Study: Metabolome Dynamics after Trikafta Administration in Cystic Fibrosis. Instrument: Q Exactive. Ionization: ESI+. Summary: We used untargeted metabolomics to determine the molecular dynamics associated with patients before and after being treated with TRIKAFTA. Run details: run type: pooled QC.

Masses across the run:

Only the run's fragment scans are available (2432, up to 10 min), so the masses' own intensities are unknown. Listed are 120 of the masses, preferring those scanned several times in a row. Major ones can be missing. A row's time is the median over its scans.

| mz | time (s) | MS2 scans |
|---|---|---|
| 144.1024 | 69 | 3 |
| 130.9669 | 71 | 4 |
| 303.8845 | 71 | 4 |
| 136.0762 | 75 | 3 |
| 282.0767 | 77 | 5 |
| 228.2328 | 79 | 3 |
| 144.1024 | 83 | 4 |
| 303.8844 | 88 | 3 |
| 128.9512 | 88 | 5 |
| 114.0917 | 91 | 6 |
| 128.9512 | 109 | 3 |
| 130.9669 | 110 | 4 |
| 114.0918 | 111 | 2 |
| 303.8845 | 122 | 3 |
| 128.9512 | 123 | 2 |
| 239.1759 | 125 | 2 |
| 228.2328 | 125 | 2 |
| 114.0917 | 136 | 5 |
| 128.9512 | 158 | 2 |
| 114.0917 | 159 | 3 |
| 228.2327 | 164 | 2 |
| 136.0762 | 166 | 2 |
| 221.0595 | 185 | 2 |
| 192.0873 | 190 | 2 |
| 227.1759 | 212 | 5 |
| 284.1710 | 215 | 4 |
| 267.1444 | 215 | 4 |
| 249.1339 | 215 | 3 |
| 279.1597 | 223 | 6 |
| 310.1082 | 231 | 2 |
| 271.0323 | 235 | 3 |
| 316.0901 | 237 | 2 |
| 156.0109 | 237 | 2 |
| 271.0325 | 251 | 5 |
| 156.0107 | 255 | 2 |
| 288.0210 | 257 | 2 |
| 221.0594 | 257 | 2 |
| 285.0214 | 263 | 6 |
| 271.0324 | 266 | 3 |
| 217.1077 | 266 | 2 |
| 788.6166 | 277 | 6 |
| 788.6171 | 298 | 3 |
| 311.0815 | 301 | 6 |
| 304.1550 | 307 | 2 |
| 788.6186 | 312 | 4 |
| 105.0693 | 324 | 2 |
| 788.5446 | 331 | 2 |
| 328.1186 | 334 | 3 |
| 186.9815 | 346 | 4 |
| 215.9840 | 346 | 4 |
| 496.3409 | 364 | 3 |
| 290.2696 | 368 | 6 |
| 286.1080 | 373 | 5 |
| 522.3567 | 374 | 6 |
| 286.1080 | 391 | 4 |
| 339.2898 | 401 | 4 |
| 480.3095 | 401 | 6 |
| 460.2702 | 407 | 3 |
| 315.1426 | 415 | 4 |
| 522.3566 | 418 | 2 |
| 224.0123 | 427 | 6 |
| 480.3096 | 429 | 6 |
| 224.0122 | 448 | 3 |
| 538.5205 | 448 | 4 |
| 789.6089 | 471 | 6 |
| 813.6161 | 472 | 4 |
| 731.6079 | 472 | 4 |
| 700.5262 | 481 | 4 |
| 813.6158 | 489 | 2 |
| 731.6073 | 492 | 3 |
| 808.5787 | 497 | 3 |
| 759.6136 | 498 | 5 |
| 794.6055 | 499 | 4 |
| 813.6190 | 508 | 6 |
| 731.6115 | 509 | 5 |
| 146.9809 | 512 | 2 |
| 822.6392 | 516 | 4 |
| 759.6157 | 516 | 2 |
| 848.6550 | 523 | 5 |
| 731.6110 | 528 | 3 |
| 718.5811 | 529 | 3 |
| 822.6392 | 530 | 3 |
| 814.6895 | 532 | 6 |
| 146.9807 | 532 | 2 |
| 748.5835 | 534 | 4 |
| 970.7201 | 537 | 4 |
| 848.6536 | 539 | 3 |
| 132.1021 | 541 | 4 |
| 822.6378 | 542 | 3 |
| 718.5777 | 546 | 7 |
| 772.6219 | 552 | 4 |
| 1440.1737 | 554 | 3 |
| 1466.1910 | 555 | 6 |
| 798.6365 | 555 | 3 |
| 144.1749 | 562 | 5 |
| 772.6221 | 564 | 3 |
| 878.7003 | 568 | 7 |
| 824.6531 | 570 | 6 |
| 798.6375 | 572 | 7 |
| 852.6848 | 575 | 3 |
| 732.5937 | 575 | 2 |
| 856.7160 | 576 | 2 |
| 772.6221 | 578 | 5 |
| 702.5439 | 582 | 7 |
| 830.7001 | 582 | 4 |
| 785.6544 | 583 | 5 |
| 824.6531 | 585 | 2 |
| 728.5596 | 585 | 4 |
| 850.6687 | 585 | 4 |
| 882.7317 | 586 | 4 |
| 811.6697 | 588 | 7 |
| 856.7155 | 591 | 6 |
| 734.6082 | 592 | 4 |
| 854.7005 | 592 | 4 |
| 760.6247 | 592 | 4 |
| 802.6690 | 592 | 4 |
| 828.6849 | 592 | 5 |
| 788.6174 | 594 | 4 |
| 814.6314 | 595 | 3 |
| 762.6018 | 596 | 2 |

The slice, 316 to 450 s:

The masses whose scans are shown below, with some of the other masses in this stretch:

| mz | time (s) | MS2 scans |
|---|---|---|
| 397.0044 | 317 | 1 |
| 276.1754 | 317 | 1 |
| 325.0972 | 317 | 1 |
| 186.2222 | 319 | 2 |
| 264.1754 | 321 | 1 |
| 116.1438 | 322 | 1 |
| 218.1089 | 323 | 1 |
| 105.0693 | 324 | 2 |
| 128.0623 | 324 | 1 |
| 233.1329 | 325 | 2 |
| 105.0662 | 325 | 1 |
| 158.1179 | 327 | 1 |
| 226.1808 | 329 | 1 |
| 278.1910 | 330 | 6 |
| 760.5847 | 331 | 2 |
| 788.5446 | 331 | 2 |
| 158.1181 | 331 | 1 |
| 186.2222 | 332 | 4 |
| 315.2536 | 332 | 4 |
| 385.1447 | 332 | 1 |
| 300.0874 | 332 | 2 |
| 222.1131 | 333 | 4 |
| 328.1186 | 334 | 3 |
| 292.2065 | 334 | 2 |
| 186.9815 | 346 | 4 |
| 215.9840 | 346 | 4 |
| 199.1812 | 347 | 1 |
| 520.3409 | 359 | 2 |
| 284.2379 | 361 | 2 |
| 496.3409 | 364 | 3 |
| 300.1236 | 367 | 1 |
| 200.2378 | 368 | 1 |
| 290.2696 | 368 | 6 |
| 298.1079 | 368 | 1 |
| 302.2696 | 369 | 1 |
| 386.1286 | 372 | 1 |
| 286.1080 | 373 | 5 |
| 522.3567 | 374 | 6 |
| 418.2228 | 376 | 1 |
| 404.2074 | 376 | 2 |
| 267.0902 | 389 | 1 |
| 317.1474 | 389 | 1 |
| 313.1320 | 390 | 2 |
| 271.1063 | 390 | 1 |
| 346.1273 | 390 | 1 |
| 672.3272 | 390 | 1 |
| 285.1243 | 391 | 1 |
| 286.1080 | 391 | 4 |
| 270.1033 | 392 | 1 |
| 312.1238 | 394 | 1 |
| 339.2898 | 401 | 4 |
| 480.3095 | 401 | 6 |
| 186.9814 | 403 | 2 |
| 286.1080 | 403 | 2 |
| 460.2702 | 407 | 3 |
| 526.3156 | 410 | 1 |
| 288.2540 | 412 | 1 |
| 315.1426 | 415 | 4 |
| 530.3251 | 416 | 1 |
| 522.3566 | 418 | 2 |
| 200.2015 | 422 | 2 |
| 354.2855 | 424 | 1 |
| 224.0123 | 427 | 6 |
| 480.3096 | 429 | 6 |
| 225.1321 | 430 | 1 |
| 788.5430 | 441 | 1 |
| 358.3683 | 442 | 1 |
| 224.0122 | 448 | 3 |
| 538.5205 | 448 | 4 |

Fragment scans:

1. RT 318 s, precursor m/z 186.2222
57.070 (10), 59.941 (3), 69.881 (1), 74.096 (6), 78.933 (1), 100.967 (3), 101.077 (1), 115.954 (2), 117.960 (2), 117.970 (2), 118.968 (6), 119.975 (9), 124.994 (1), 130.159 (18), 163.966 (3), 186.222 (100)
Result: Composition C12H28N+; not identified further. Estimated probability 1.00. Likely class: Organonitrogen compounds.
Peak assignments:
m/z 57.070 C4H9+
m/z 74.096 C4H12N+
m/z 130.159 C8H20N+ loss of C4H8
m/z 186.222 C12H28N+ precursor

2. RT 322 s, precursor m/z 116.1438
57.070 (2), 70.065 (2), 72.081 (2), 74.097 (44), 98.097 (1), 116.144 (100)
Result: Likely formula C7H17N ([M+H]+, ion C7H18N+). Estimated probability 0.89. Likely class: Organonitrogen compounds.
Peak assignments:
m/z 72.081 C4H10N+ loss of C3H8
m/z 74.097 C4H12N+ loss of C3H6
m/z 116.144 C7H18N+ precursor
Candidates for C7H17N [M+H]+, with the chance of each:
Butylisopropylamine, CCCCNC(C)C (0.09)
methanidyl(dipropyl)azanium, [CH2-][NH+](CCC)CCC (0.03)
none of these (0.88)

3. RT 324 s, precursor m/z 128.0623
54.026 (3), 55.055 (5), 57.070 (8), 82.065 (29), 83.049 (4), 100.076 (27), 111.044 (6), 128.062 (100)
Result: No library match. No confident formula.

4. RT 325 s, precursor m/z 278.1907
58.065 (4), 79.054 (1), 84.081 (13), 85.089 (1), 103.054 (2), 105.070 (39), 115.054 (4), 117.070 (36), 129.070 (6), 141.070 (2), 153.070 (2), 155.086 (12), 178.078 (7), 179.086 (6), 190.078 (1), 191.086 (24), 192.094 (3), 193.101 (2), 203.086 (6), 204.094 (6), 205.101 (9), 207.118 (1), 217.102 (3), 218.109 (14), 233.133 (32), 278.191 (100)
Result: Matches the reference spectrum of Amitriptyline. Formula C20H23N, ion [M+H]+, structure CN(C)CCC=C1c2ccccc2CCc2ccccc21. (Dibenzocycloheptenes).
Peak assignments:
m/z 58.065 C3H8N+ dimethyliminium
m/z 84.081 C5H10N+
m/z 103.054 C8H7+
m/z 105.070 C8H9+
m/z 115.054 C9H7+
m/z 117.070 C9H9+
m/z 129.070 C10H9+
m/z 141.070 C11H9+
m/z 155.086 C12H11+
m/z 178.078 C14H10+•
m/z 179.086 C14H11+ loss of C6H13N
m/z 191.086 C15H11+ loss of C5H13N
m/z 193.101 C15H13+ loss of C5H11N
m/z 204.094 C16H12+•
m/z 205.101 C16H13+ (*C=C1c2ccccc2CCc2ccccc21)
m/z 207.118 C16H15+ (*C=C1c2ccccc2CCc2ccccc21)
m/z 218.109 C17H14+•
m/z 233.133 C18H17+ loss of C2H7N
m/z 278.191 C20H24N+ precursor

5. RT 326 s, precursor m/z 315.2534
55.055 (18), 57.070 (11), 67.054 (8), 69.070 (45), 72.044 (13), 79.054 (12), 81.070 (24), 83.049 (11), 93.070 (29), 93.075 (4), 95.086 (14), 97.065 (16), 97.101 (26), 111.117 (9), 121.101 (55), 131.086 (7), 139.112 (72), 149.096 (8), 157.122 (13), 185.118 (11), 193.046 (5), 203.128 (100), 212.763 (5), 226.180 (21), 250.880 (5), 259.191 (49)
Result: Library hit: Dibutyl sebacate; C18H34O4; [M+H]+; CCCCOC(=O)CCCCCCCCC(=O)OCCCC. Class: Lipids and lipid-like molecules > Fatty Acyls.
Peak assignments:
m/z 55.055 C4H7+
m/z 57.070 C4H9+ (*CCCC)
m/z 67.054 C5H7+
m/z 69.070 C5H9+
m/z 79.054 C6H7+
m/z 81.070 C6H9+
m/z 83.049 C5H7O+
m/z 93.070 C7H9+
m/z 95.086 C7H11+
m/z 97.065 C6H9O+
m/z 97.101 C7H13+
m/z 111.117 C8H15+
m/z 121.101 C9H13+
m/z 131.086 C10H11+
m/z 139.112 C9H15O+
m/z 149.096 C10H13O+
m/z 157.122 C9H17O2+ (*CCCCC(=O)OCCCC)
m/z 185.118 C10H17O3+
m/z 203.128 C10H19O4+
m/z 259.191 C14H27O4+ (*OC(=O)CCCCCCCCC(=O)OCCCC)

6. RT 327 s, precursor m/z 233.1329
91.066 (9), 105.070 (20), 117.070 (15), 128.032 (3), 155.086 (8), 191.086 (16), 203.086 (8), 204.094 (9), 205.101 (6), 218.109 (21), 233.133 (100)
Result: Composition C18H17+; not identified further. Possibly formed in the source. Estimated probability 1.00.
Peak assignments:
m/z 105.070 C8H9+
m/z 117.070 C9H9+
m/z 155.086 C12H11+ loss of C6H6
m/z 191.086 C15H11+ loss of C3H6
m/z 203.086 C16H11+ loss of C2H6
m/z 204.094 C16H12+•
m/z 205.101 C16H13+ loss of C2H4
m/z 218.109 C17H14+•
m/z 233.133 C18H17+ precursor

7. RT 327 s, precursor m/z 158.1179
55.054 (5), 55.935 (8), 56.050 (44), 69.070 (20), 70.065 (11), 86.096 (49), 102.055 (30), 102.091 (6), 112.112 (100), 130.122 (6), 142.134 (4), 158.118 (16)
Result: Likely formula C8H15NO2 ([M+H]+, ion C8H16NO2+). Estimated probability 0.86.
Peak assignments:
m/z 55.054 C4H7+
m/z 56.050 C3H6N+
m/z 69.070 C5H9+ loss of C3H7NO2
m/z 70.065 C4H8N+ loss of C4H8O2
m/z 86.096 C5H12N+ loss of C3H4O2
m/z 102.055 C4H8NO2+ loss of C4H8
m/z 102.091 C5H12NO+ loss of C3H4O
m/z 112.112 C7H14N+ loss of CH2O2
m/z 130.122 C7H16NO+ loss of CO
m/z 158.118 C8H16NO2+ precursor
Candidates for C8H15NO2 [M+H]+, with the chance of each:
2-(ethenylamino)-4-methylpentanoic acid, C=CNC(CC(C)C)C(=O)O (0.13)
2-methyl-4-(2-methylpropyl)-1,3-oxazolidin-5-one, CC(C)CC1NC(C)OC1=O (0.04)
none of these (0.83)

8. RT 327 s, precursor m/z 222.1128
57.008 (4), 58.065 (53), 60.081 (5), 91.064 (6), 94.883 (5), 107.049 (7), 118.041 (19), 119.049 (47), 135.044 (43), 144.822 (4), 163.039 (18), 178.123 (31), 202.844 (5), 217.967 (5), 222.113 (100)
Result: Composition C12H16NO3+; not identified further. Estimated probability 1.00.
Peak assignments:
m/z 58.065 C3H8N+
m/z 60.081 C3H10N+
m/z 107.049 C7H7O+
m/z 118.041 C8H6O+•
m/z 119.049 C8H7O+
m/z 135.044 C8H7O2+ loss of C4H9NO
m/z 163.039 C9H7O3+ loss of C3H9N
m/z 178.123 C11H16NO+ loss of CO2
m/z 222.113 C12H16NO3+ precursor

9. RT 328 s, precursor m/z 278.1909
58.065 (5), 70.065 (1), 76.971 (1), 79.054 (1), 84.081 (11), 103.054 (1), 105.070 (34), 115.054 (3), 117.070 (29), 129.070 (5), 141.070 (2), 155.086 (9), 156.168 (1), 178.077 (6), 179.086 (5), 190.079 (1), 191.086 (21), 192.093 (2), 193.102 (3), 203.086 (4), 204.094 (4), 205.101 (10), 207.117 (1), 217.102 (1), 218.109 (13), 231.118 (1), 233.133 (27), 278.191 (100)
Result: Putatively Amitriptyline (C20H23N, [M+H]+): CN(C)CCC=C1c2ccccc2CCc2ccccc21. Compound class: Dibenzocycloheptenes.
Peak assignments:
m/z 58.065 C3H8N+ dimethyliminium
m/z 84.081 C5H10N+
m/z 103.054 C8H7+
m/z 105.070 C8H9+
m/z 115.054 C9H7+
m/z 117.070 C9H9+
m/z 129.070 C10H9+
m/z 141.070 C11H9+
m/z 155.086 C12H11+
m/z 178.077 C14H10+•
m/z 179.086 C14H11+ loss of C6H13N
m/z 191.086 C15H11+ loss of C5H13N
m/z 193.102 C15H13+ loss of C5H11N
m/z 204.094 C16H12+•
m/z 205.101 C16H13+ (*C=C1c2ccccc2CCc2ccccc21)
m/z 207.117 C16H15+ (*C=C1c2ccccc2CCc2ccccc21)
m/z 218.109 C17H14+•
m/z 233.133 C18H17+ loss of C2H7N
m/z 278.191 C20H24N+ precursor

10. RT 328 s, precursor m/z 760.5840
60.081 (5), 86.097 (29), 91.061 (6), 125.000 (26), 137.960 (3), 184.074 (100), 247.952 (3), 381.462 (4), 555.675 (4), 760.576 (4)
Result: Level 3: PC 34:1 | C42H82NO8P | [M+H]+.
Peak assignments:
m/z 60.081 C3H10N+
m/z 86.097 C5H12N+
m/z 125.000 C2H6O4P+
m/z 184.074 C5H15NO4P+

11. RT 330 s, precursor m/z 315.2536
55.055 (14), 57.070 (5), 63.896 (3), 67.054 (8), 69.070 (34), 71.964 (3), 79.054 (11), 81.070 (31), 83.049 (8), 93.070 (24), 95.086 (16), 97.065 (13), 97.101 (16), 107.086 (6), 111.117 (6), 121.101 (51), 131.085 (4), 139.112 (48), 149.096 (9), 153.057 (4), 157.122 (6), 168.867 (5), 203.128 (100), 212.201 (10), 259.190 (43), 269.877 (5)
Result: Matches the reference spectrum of Dibutyl sebacate. Formula C18H34O4, ion [M+H]+, structure CCCCOC(=O)CCCCCCCCC(=O)OCCCC. (Fatty Acyls).
Peak assignments:
m/z 55.055 C4H7+
m/z 57.070 C4H9+ (*CCCC)
m/z 67.054 C5H7+
m/z 69.070 C5H9+
m/z 79.054 C6H7+
m/z 81.070 C6H9+
m/z 83.049 C5H7O+
m/z 93.070 C7H9+
m/z 95.086 C7H11+
m/z 97.065 C6H9O+
m/z 97.101 C7H13+
m/z 107.086 C8H11+
m/z 111.117 C8H15+
m/z 121.101 C9H13+
m/z 131.085 C10H11+
m/z 139.112 C9H15O+
m/z 149.096 C10H13O+
m/z 157.122 C9H17O2+ (*CCCCC(=O)OCCCC)
m/z 203.128 C10H19O4+
m/z 259.190 C14H27O4+ (*OC(=O)CCCCCCCCC(=O)OCCCC)

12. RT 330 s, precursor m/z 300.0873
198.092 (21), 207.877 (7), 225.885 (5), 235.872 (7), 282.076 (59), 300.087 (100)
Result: Tentative composition C16H14NO5+. Estimated probability 0.84.
Peak assignments:
m/z 198.092 C13H12NO+
m/z 282.076 C16H12NO4+ loss of H2O
m/z 300.087 C16H14NO5+ precursor

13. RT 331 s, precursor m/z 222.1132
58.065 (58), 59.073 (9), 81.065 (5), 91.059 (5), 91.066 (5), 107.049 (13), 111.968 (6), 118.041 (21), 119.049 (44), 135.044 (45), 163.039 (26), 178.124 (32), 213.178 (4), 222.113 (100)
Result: Composition C12H16NO3+; not identified further. Estimated probability 1.00.
Peak assignments:
m/z 58.065 C3H8N+
m/z 107.049 C7H7O+
m/z 118.041 C8H6O+•
m/z 119.049 C8H7O+
m/z 135.044 C8H7O2+ loss of C4H9NO
m/z 163.039 C9H7O3+ loss of C3H9N
m/z 178.124 C11H16NO+ loss of CO2
m/z 222.113 C12H16NO3+ precursor

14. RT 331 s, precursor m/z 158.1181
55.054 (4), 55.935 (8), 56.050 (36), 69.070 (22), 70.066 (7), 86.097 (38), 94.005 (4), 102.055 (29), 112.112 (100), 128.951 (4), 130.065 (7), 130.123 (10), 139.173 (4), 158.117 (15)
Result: Likely formula C8H15NO2 ([M+H]+, ion C8H16NO2+). Estimated probability 0.85.
Peak assignments:
m/z 56.050 C3H6N+
m/z 69.070 C5H9+ loss of C3H7NO2
m/z 70.066 C4H8N+ loss of C4H8O2
m/z 86.097 C5H12N+ loss of C3H4O2
m/z 102.055 C4H8NO2+ loss of C4H8
m/z 112.112 C7H14N+ loss of CH2O2
m/z 130.123 C7H16NO+ loss of CO
m/z 158.117 C8H16NO2+ precursor
Candidates for C8H15NO2 [M+H]+, with the chance of each:
2-(ethenylamino)-4-methylpentanoic acid, C=CNC(CC(C)C)C(=O)O (0.13)
2-methyl-4-(2-methylpropyl)-1,3-oxazolidin-5-one, CC(C)CC1NC(C)OC1=O (0.04)
none of these (0.83)

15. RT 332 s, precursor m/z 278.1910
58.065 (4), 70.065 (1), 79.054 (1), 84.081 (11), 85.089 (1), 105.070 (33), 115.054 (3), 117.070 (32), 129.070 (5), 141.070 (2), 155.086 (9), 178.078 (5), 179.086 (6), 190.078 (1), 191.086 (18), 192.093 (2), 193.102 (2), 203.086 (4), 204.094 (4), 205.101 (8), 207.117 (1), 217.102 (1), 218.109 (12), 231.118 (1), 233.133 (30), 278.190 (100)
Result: Putatively Amitriptyline (C20H23N, [M+H]+): CN(C)CCC=C1c2ccccc2CCc2ccccc21. Compound class: Benzenoids / Dibenzocycloheptenes.
Peak assignments:
m/z 58.065 C3H8N+ dimethyliminium
m/z 84.081 C5H10N+
m/z 105.070 C8H9+
m/z 115.054 C9H7+
m/z 117.070 C9H9+
m/z 129.070 C10H9+
m/z 141.070 C11H9+
m/z 155.086 C12H11+
m/z 178.078 C14H10+•
m/z 179.086 C14H11+ loss of C6H13N
m/z 191.086 C15H11+ loss of C5H13N
m/z 193.102 C15H13+ loss of C5H11N
m/z 204.094 C16H12+•
m/z 205.101 C16H13+ (*C=C1c2ccccc2CCc2ccccc21)
m/z 207.117 C16H15+ (*C=C1c2ccccc2CCc2ccccc21)
m/z 218.109 C17H14+•
m/z 233.133 C18H17+ loss of C2H7N
m/z 278.190 C20H24N+ precursor

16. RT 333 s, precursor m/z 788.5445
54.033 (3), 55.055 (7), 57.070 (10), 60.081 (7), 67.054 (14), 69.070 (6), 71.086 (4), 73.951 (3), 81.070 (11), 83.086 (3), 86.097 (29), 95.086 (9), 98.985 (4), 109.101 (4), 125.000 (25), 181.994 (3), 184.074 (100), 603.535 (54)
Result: phosphatidylserine; PS 36:2; C42H78NO10P; [M+H]+. Only the total of carbons and double bonds is known.
Peak assignments:
m/z 55.055 C4H7+
m/z 57.070 C4H9+
m/z 67.054 C5H7+
m/z 69.070 C5H9+
m/z 71.086 C5H11+
m/z 81.070 C6H9+
m/z 95.086 C7H11+
m/z 109.101 C8H13+
m/z 603.535 C39H71O4+

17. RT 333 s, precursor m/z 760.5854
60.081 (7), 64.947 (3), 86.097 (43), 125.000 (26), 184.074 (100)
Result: PC 34:1, C42H82NO8P, [M+H]+; phosphatidylcholine by its class-specific fragments.
Peak assignments:
m/z 60.081 C3H10N+
m/z 86.097 C5H12N+
m/z 125.000 C2H6O4P+
m/z 184.074 C5H15NO4P+

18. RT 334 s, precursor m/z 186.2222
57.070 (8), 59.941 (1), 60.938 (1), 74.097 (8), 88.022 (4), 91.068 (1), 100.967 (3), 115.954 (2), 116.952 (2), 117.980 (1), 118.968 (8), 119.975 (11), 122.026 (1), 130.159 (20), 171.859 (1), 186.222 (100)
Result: Composition C12H28N+; not identified further. Estimated probability 1.00. Likely class: Organonitrogen compounds.
Peak assignments:
m/z 57.070 C4H9+
m/z 74.097 C4H12N+
m/z 130.159 C8H20N+ loss of C4H8
m/z 186.222 C12H28N+ precursor

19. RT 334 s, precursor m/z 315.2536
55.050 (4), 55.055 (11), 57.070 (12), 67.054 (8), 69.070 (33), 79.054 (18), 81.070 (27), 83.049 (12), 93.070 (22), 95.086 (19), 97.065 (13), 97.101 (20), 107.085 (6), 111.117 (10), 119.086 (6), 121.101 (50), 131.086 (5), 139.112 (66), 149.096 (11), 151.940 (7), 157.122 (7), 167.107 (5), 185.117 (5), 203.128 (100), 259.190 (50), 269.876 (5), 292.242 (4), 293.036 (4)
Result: Dibutyl sebacate, C18H34O4, [M+H]+, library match (level 2). SMILES CCCCOC(=O)CCCCCCCCC(=O)OCCCC A positional isomer or stereoisomer could give the same spectrum. Belongs to Fatty Acyls.
Peak assignments:
m/z 55.055 C4H7+
m/z 57.070 C4H9+ (*CCCC)
m/z 67.054 C5H7+
m/z 69.070 C5H9+
m/z 79.054 C6H7+
m/z 81.070 C6H9+
m/z 83.049 C5H7O+
m/z 93.070 C7H9+
m/z 95.086 C7H11+
m/z 97.065 C6H9O+
m/z 97.101 C7H13+
m/z 107.085 C8H11+
m/z 111.117 C8H15+
m/z 119.086 C9H11+
m/z 121.101 C9H13+
m/z 131.086 C10H11+
m/z 139.112 C9H15O+
m/z 149.096 C10H13O+
m/z 157.122 C9H17O2+ (*CCCCC(=O)OCCCC)
m/z 167.107 C10H15O2+
m/z 185.117 C10H17O3+
m/z 203.128 C10H19O4+
m/z 259.190 C14H27O4+ (*OC(=O)CCCCCCCCC(=O)OCCCC)

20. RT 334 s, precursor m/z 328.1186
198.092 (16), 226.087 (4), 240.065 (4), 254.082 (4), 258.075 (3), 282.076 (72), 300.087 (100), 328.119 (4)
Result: Composition C18H18NO5+; not identified further. Estimated probability 0.99.
Peak assignments:
m/z 198.092 C13H12NO+
m/z 226.087 C14H12NO2+
m/z 240.065 C14H10NO3+ loss of C4H8O2
m/z 282.076 C16H12NO4+ loss of C2H6O
m/z 300.087 C16H14NO5+ loss of C2H4
m/z 328.119 C18H18NO5+ precursor

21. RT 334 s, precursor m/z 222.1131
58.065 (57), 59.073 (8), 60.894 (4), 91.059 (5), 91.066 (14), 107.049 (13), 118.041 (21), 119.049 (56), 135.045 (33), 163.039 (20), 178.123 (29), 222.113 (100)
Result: Composition C12H16NO3+; not identified further. Estimated probability 1.00.
Peak assignments:
m/z 58.065 C3H8N+
m/z 107.049 C7H7O+
m/z 118.041 C8H6O+•
m/z 119.049 C8H7O+
m/z 135.045 C8H7O2+ loss of C4H9NO
m/z 163.039 C9H7O3+ loss of C3H9N
m/z 178.123 C11H16NO+ loss of CO2
m/z 222.113 C12H16NO3+ precursor

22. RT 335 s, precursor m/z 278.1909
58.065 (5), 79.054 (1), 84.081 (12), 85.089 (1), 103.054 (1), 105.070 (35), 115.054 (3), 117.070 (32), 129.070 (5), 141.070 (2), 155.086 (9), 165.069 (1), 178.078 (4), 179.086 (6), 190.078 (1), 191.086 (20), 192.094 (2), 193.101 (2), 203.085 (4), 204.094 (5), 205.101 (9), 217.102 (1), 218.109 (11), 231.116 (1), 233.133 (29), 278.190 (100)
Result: Level 2: Amitriptyline | C20H23N | [M+H]+ | CN(C)CCC=C1c2ccccc2CCc2ccccc21. (Benzenoids > Dibenzocycloheptenes).
Peak assignments:
m/z 58.065 C3H8N+ dimethyliminium
m/z 84.081 C5H10N+
m/z 103.054 C8H7+
m/z 105.070 C8H9+
m/z 115.054 C9H7+
m/z 117.070 C9H9+
m/z 129.070 C10H9+
m/z 141.070 C11H9+
m/z 155.086 C12H11+
m/z 178.078 C14H10+•
m/z 179.086 C14H11+ loss of C6H13N
m/z 191.086 C15H11+ loss of C5H13N
m/z 193.101 C15H13+ loss of C5H11N
m/z 204.094 C16H12+•
m/z 205.101 C16H13+ (*C=C1c2ccccc2CCc2ccccc21)
m/z 218.109 C17H14+•
m/z 233.133 C18H17+ loss of C2H7N
m/z 278.190 C20H24N+ precursor

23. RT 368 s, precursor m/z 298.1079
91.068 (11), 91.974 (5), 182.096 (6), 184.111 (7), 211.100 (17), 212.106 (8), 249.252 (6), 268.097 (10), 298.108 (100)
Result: Tentative composition C17H16NO4+.

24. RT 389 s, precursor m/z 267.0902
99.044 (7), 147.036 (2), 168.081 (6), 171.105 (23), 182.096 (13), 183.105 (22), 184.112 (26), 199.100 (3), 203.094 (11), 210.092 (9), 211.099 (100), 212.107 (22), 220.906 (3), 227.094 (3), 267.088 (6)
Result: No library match. Tentative formulas, best first: C13H16ClN2O2+ 0.84. If right, neutral C13H15ClN2O2, [M+H]+. Under C13H16ClN2O2+: peaks explained: 211.099 C11H16ClN2+, 184.112 C13H14N+, 182.096 C13H12N+, 168.081 C12H10N+, 99.044 C5H7O2+.

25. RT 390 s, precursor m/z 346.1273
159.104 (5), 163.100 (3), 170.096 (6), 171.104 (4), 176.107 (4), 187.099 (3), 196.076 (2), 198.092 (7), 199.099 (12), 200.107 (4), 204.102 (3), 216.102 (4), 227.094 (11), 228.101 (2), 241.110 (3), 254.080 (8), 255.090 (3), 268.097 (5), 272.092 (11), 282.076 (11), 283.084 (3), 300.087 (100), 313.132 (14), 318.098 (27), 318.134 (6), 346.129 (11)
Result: Tentative composition C18H20NO6+. Estimated probability 0.69.
Peak assignments:
m/z 170.096 C12H12N+
m/z 198.092 C13H12NO+
m/z 199.099 C13H13NO+•
m/z 200.107 C13H14NO+
m/z 216.102 C13H14NO2+
m/z 227.094 C14H13NO2+•
m/z 254.080 C15H12NO3+ loss of C3H8O3
m/z 268.097 C16H14NO3+ loss of C2H6O3
m/z 272.092 C15H14NO4+ loss of C3H6O2
m/z 282.076 C16H12NO4+
m/z 300.087 C16H14NO5+ loss of C2H6O
m/z 318.098 C16H16NO6+ loss of C2H4
m/z 318.134 C17H20NO5+ loss of CO
m/z 346.129 C18H20NO6+ precursor

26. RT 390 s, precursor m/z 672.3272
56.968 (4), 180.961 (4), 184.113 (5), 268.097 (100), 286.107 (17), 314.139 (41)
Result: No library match. Tentative formulas, best first: C29H56NO12P2+ 0.08.

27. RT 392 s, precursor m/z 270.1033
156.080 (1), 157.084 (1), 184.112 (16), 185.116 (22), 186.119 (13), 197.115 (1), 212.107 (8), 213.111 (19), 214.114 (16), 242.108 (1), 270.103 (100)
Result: Tentative composition C16H14NO3+. The selected precursor is its M+2 isotope peak.

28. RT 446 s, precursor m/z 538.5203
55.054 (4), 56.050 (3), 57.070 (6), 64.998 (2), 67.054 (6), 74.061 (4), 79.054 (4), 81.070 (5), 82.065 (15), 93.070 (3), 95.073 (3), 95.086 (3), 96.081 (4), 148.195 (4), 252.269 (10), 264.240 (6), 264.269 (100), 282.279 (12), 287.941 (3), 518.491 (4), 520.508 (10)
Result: Fragments are those of a ceramide. Mass fits Cer 18:1;O2/16:0, C34H67NO3, as [M+H]+.
Peak assignments:
m/z 57.070 C4H9+
m/z 67.054 C5H7+
m/z 79.054 C6H7+
m/z 81.070 C6H9+
m/z 82.065 C5H8N+
m/z 252.269 C17H34N+
m/z 264.269 C18H34N+
m/z 282.279 C18H36NO+
m/z 520.508 C34H66NO2+ loss of H2O

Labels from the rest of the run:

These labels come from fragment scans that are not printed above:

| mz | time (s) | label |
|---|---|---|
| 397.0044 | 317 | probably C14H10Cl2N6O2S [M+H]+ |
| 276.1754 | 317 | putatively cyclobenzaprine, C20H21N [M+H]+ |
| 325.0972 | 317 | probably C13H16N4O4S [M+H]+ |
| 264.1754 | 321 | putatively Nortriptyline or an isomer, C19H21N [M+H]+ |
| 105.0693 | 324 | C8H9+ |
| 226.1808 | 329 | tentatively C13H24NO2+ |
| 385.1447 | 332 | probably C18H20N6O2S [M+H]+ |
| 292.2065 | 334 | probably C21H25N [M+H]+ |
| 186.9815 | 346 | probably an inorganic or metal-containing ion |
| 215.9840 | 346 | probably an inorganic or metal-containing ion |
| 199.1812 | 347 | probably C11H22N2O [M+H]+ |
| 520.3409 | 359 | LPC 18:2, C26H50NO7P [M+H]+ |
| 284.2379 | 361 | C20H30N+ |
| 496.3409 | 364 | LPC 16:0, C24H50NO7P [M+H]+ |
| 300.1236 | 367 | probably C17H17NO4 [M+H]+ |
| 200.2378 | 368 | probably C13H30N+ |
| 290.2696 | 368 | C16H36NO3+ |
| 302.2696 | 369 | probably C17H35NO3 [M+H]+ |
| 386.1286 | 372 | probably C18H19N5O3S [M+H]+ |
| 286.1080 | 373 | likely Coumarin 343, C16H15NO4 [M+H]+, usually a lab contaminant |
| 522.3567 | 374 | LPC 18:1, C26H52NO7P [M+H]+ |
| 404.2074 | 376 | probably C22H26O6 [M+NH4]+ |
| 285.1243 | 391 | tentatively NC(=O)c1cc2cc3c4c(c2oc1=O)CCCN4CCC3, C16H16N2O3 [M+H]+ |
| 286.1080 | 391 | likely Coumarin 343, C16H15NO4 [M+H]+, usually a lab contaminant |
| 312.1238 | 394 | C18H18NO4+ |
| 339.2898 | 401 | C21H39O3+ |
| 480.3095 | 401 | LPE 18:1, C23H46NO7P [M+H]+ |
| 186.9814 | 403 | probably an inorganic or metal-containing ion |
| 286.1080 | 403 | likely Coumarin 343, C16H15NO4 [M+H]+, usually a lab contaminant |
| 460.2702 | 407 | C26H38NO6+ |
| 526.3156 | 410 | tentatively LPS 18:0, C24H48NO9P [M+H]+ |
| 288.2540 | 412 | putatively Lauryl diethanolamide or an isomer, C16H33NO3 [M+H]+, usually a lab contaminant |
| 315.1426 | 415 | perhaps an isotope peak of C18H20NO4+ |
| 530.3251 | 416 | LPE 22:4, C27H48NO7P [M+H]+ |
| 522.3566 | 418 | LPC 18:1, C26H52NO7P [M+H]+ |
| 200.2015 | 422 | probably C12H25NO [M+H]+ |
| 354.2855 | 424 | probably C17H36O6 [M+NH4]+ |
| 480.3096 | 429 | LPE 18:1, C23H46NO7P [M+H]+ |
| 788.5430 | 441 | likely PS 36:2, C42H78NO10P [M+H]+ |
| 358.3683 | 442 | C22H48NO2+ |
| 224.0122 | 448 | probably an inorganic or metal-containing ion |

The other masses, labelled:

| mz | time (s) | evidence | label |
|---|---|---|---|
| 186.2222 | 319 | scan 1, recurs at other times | C12H28N+ (perhaps background, or a peak's tail) |
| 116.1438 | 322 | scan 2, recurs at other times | probably C7H17N [M+H]+ (perhaps background, or a peak's tail) |
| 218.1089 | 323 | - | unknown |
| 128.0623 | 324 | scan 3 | unknown |
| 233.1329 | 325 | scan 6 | C18H17+ |
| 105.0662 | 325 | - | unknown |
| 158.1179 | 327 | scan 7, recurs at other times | probably C8H15NO2 [M+H]+ (perhaps background, or a peak's tail) |
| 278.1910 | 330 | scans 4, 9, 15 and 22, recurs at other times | putatively Amitriptyline, C20H23N [M+H]+ (perhaps background, or a peak's tail) |
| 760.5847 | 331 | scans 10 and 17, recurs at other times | PC 34:1, C42H82NO8P [M+H]+ (perhaps background, or a peak's tail) |
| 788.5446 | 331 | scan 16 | PS 36:2, C42H78NO10P [M+H]+ |
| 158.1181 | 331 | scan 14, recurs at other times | probably C8H15NO2 [M+H]+ (perhaps background, or a peak's tail) |
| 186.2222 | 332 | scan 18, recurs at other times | C12H28N+ (perhaps background, or a peak's tail) |
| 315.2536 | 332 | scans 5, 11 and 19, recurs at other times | putatively Dibutyl sebacate, C18H34O4 [M+H]+, usually a lab contaminant (perhaps background, or a peak's tail) |
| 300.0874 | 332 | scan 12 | tentatively C16H14NO5+ |
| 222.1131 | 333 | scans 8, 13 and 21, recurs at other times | C12H16NO3+ (perhaps background, or a peak's tail) |
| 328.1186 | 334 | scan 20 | C18H18NO5+ |
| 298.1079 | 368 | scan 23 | tentatively C17H16NO4+ |
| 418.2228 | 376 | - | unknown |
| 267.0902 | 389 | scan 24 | unknown |
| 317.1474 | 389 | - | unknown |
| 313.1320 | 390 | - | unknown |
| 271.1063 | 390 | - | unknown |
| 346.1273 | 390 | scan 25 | tentatively C18H20NO6+ |
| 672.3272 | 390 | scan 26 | unknown |
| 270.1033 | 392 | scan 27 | perhaps an isotope peak of C16H14NO3+ |
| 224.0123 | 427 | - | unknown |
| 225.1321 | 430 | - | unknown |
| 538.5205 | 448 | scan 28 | Cer 18:1;O2/16:0, C34H67NO3 [M+H]+ |